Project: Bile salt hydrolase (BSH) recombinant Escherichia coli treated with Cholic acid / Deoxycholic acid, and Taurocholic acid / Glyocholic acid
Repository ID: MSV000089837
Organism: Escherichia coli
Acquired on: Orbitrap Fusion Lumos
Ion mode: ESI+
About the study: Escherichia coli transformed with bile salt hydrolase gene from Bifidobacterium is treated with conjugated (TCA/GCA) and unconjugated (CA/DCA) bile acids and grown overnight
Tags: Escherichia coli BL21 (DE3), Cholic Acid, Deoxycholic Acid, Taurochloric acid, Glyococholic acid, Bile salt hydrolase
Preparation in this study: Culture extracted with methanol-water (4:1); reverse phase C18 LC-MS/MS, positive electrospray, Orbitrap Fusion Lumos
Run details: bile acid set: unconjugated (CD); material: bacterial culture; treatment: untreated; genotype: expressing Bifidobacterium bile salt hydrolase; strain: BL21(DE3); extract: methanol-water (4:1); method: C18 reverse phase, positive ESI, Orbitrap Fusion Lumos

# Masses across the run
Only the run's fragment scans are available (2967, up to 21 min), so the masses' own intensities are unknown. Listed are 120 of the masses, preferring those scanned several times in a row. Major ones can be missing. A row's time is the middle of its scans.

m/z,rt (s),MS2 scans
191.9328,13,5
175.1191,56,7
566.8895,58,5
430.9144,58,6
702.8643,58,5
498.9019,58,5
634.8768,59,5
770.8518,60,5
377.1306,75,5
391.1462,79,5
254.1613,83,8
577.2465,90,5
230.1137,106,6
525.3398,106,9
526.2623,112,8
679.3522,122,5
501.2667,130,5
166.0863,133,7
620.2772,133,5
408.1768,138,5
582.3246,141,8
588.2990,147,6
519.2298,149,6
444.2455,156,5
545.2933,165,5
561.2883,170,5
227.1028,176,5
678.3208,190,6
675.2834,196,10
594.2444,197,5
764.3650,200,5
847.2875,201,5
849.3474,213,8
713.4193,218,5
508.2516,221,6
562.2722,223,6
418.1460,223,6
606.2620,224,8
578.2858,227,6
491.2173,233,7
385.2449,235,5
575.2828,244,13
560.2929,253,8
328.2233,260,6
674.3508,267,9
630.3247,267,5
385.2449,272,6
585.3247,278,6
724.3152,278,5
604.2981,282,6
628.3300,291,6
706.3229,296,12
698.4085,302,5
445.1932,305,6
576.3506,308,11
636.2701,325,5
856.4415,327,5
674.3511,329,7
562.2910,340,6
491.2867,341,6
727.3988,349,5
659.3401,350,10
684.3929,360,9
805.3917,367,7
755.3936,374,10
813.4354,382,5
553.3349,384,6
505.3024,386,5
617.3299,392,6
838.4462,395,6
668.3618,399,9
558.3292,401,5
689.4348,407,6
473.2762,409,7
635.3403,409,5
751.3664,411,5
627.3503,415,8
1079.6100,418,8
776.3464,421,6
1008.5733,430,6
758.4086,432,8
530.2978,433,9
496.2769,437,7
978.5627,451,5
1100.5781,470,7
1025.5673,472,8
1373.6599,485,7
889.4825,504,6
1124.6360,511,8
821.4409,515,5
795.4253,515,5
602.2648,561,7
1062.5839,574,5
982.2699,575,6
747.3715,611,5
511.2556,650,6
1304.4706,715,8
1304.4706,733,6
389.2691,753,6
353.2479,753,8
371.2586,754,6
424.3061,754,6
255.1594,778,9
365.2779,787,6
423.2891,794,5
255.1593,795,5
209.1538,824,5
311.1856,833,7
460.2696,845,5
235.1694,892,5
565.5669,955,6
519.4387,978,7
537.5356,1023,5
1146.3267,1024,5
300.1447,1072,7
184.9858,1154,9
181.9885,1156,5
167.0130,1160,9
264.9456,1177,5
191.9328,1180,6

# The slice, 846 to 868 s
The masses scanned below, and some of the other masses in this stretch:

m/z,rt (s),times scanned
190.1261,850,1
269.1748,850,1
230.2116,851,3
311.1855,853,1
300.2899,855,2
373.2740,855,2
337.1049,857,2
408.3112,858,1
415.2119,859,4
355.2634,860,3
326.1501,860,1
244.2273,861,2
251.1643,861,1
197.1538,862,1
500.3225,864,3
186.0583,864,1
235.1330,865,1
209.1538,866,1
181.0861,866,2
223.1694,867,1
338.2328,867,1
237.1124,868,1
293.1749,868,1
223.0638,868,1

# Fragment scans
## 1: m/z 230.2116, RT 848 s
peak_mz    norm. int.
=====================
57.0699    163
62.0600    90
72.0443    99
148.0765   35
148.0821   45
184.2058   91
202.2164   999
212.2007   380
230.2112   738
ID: Ion C13H28NO2+, likely [M+H]+ of C13H27NO2; structure open. (p = 0.94).
Assigned peaks:
57.0699 C4H9+
62.0600 C2H8NO+
72.0443 C3H6NO+
184.2058 C12H26N+ loss of CH2O2
202.2164 C12H28NO+ loss of CO
212.2007 C13H26NO+ loss of H2O
230.2112 C13H28NO2+ (precursor)

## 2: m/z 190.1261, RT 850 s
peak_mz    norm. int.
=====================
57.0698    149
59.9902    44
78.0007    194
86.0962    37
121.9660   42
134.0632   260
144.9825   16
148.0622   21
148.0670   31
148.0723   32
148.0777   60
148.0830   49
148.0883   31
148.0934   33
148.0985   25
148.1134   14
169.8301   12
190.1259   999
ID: Tentative composition C9H20NOS+. This scan alone may not settle the call. (p = 0.79).
Assigned peaks:
57.0698 C4H9+
59.9902 CH2NS+
78.0007 CH4NOS+
86.0962 C5H12N+
134.0632 C5H12NOS+ loss of C4H8
190.1259 C9H20NOS+ (precursor)

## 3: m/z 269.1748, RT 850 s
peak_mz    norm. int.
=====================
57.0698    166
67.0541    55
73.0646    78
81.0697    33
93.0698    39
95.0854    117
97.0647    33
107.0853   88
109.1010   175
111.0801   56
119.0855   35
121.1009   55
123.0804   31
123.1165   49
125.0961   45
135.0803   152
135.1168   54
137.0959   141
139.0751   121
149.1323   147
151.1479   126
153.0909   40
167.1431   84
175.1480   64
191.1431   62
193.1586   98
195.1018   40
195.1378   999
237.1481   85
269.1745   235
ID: Ion C15H25O4+, likely [M+H]+ of C15H24O4; structure open. (p = 0.90).
Assigned peaks:
57.0698 C4H9+
67.0541 C5H7+
73.0646 C4H9O+
95.0854 C7H11+
107.0853 C8H11+
109.1010 C8H13+
111.0801 C7H11O+
121.1009 C9H13+
123.1165 C9H15+
125.0961 C8H13O+
135.0803 C9H11O+
135.1168 C10H15+
137.0959 C9H13O+
139.0751 C8H11O2+
149.1323 C11H17+
151.1479 C11H19+
153.0909 C9H13O2+
167.1431 C11H19O+
175.1480 C13H19+ loss of C2H6O4
191.1431 C13H19O+ loss of C2H6O3
193.1586 C13H21O+ loss of C2H4O3
195.1018 C11H15O3+ loss of C4H10O
195.1378 C12H19O2+ loss of C3H6O2
237.1481 C14H21O3+ loss of CH4O
269.1745 C15H25O4+ (precursor)

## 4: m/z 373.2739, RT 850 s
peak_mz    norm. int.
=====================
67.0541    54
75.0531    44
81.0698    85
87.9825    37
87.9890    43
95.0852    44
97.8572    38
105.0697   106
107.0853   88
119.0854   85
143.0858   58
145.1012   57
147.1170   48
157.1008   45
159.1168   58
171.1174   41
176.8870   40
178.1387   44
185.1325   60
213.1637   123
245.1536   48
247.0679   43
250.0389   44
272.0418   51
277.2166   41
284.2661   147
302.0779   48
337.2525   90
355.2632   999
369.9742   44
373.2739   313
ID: The ion is C24H37O3+. (p = 1.00).
Assigned peaks:
67.0541 C5H7+
81.0698 C6H9+
95.0852 C7H11+
105.0697 C8H9+
107.0853 C8H11+
119.0854 C9H11+
143.0858 C11H11+
145.1012 C11H13+
147.1170 C11H15+
157.1008 C12H13+
159.1168 C12H15+
171.1174 C13H15+
185.1325 C14H17+
213.1637 C16H21+
245.1536 C16H21O2+
277.2166 C18H29O2+ loss of C6H8O
337.2525 C24H33O+ loss of 2 H2O
355.2632 C24H35O2+ loss of H2O
373.2739 C24H37O3+ (precursor)

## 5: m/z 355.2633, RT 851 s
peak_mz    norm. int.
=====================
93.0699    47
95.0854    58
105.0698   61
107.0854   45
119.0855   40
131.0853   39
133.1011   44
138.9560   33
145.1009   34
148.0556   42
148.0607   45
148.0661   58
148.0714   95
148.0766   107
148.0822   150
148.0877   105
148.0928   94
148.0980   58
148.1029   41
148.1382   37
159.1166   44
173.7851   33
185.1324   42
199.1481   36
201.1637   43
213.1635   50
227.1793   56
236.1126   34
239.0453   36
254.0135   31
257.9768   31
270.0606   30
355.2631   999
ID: Tentative composition C24H35O2+.

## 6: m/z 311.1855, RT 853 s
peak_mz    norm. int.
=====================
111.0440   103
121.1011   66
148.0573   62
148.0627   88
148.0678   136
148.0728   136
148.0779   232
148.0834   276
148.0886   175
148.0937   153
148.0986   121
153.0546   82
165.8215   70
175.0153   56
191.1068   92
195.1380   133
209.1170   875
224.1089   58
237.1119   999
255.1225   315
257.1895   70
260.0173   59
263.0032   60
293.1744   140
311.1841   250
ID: Ion C17H27O5+, likely [M+H]+ of C17H26O5; structure open. (p = 0.77).
Assigned peaks:
111.0440 C6H7O2+
121.1011 C9H13+
153.0546 C8H9O3+
191.1068 C12H15O2+
195.1380 C12H19O2+
209.1170 C12H17O3+
237.1119 C13H17O4+ loss of C4H10O
255.1225 C13H19O5+ loss of C4H8
293.1744 C17H25O4+ loss of H2O
311.1841 C17H27O5+ (precursor)

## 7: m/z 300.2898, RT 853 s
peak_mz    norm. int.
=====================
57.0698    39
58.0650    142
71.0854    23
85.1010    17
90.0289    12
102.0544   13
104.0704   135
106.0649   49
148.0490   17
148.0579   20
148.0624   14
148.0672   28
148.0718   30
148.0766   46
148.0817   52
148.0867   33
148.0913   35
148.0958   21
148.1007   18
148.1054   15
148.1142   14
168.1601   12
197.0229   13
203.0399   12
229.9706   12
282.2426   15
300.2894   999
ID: The ion is C18H38NO2+.

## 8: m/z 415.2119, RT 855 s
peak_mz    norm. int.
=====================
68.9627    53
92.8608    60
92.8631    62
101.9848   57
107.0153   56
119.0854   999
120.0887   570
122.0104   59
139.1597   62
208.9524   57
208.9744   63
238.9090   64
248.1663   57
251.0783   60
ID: Tentative composition C24H31O6+. (p = 0.64).
Assigned peaks:
119.0854 C9H11+

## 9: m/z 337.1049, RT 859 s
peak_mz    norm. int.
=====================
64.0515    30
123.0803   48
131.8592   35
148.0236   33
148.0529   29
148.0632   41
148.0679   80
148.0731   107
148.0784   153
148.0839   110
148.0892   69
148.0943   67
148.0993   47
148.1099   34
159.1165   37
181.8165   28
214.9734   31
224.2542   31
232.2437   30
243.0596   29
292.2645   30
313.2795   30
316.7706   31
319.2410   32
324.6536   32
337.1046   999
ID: By mass alone: 159.1165 C12H15+, 123.0803 C8H11O+.

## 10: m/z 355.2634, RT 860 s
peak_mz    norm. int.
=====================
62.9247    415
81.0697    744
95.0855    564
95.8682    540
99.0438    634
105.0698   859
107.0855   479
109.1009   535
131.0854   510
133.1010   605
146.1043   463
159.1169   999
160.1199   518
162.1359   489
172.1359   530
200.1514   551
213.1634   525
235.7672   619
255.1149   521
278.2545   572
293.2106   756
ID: Ion C24H35O2+, likely [M+H]+ of C24H34O2; structure open. (p = 0.70).
Assigned peaks:
81.0697 C6H9+
95.0855 C7H11+
99.0438 C5H7O2+
105.0698 C8H9+
107.0855 C8H11+
109.1009 C8H13+
131.0854 C10H11+
133.1010 C10H13+
159.1169 C12H15+
213.1634 C16H21+

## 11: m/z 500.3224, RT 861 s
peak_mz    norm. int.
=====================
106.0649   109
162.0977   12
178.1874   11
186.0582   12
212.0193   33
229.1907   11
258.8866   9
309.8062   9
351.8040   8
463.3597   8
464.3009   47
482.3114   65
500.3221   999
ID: Precursor loses H2O to 482.3114, 2 H2O to 464.3009. Formula candidates: C26H46NO8+ 0.95. The first would be C26H45NO8 as [M+H]+. Under C26H46NO8+: fragments: 482.3114 C26H44NO7+, 464.3009 C26H42NO6+, 212.0193 C8H6NO6+, 106.0649 C7H8N+.

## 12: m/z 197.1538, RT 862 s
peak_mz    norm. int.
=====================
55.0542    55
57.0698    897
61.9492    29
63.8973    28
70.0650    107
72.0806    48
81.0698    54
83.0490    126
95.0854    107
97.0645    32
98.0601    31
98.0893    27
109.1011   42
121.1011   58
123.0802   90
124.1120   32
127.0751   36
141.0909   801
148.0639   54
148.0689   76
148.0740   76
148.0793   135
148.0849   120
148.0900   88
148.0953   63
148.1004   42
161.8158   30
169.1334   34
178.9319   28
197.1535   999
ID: Precursor loses C4H8 to 141.0909. By mass alone: 141.0909 C8H13O2+, 123.0802 C8H11O+, 121.1011 C9H13+, 95.0854 C7H11+, 83.0490 C5H7O+, 81.0698 C6H9+, 57.0698 C4H9+, 55.0542 C4H7+.

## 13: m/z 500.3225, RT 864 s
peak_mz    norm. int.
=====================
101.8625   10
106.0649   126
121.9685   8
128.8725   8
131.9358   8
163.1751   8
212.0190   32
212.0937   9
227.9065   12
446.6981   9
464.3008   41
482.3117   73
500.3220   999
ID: Precursor loses H2O to 482.3117, 2 H2O to 464.3008. Formula candidates: C26H46NO8+ 0.93. The first would be C26H45NO8 as [M+H]+. Under C26H46NO8+: fragment formulas: 482.3117 C26H44NO7+, 464.3008 C26H42NO6+, 212.0190 C8H6NO6+, 106.0649 C7H8N+.

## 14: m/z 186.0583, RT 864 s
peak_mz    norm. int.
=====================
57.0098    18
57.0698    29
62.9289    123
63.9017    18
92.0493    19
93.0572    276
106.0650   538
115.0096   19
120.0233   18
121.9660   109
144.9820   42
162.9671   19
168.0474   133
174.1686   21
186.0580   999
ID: Tentative composition C8H12NO2S+. (p = 0.60).
Assigned peaks:
57.0698 C4H9+
93.0572 C6H7N+•
106.0650 C7H8N+ loss of CH4O2S
168.0474 C8H10NOS+ loss of H2O
186.0580 C8H12NO2S+ (precursor)

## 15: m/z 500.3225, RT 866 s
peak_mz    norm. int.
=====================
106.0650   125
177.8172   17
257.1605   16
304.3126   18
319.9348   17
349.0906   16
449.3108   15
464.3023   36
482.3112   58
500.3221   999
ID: Precursor loses H2O to 482.3112. Formula candidates: C26H46NO8+ 0.82. The first would be C26H45NO8 as [M+H]+. Under C26H46NO8+: fragments: 482.3112 C26H44NO7+, 106.0650 C7H8N+.

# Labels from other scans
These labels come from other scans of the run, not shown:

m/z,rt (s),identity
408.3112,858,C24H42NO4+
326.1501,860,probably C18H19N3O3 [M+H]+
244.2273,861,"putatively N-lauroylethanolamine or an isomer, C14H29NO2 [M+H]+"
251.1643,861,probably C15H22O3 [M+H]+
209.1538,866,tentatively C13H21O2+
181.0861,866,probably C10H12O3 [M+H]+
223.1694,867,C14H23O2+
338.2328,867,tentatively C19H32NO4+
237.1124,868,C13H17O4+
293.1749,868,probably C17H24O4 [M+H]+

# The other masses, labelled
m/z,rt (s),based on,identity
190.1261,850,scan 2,tentatively C9H20NOS+
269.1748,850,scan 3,probably C15H24O4 [M+H]+
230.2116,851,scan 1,probably C13H27NO2 [M+H]+
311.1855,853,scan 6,probably C17H26O5 [M+H]+
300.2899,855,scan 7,probably C18H38NO2+
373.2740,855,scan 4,C24H37O3+
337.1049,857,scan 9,unknown
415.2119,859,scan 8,tentatively C24H31O6+
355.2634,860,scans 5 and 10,probably C24H34O2 [M+H]+
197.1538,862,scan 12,unknown
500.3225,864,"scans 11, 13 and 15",unknown
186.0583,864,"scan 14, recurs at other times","tentatively C8H12NO2S+ (perhaps background, or a peak's tail)"
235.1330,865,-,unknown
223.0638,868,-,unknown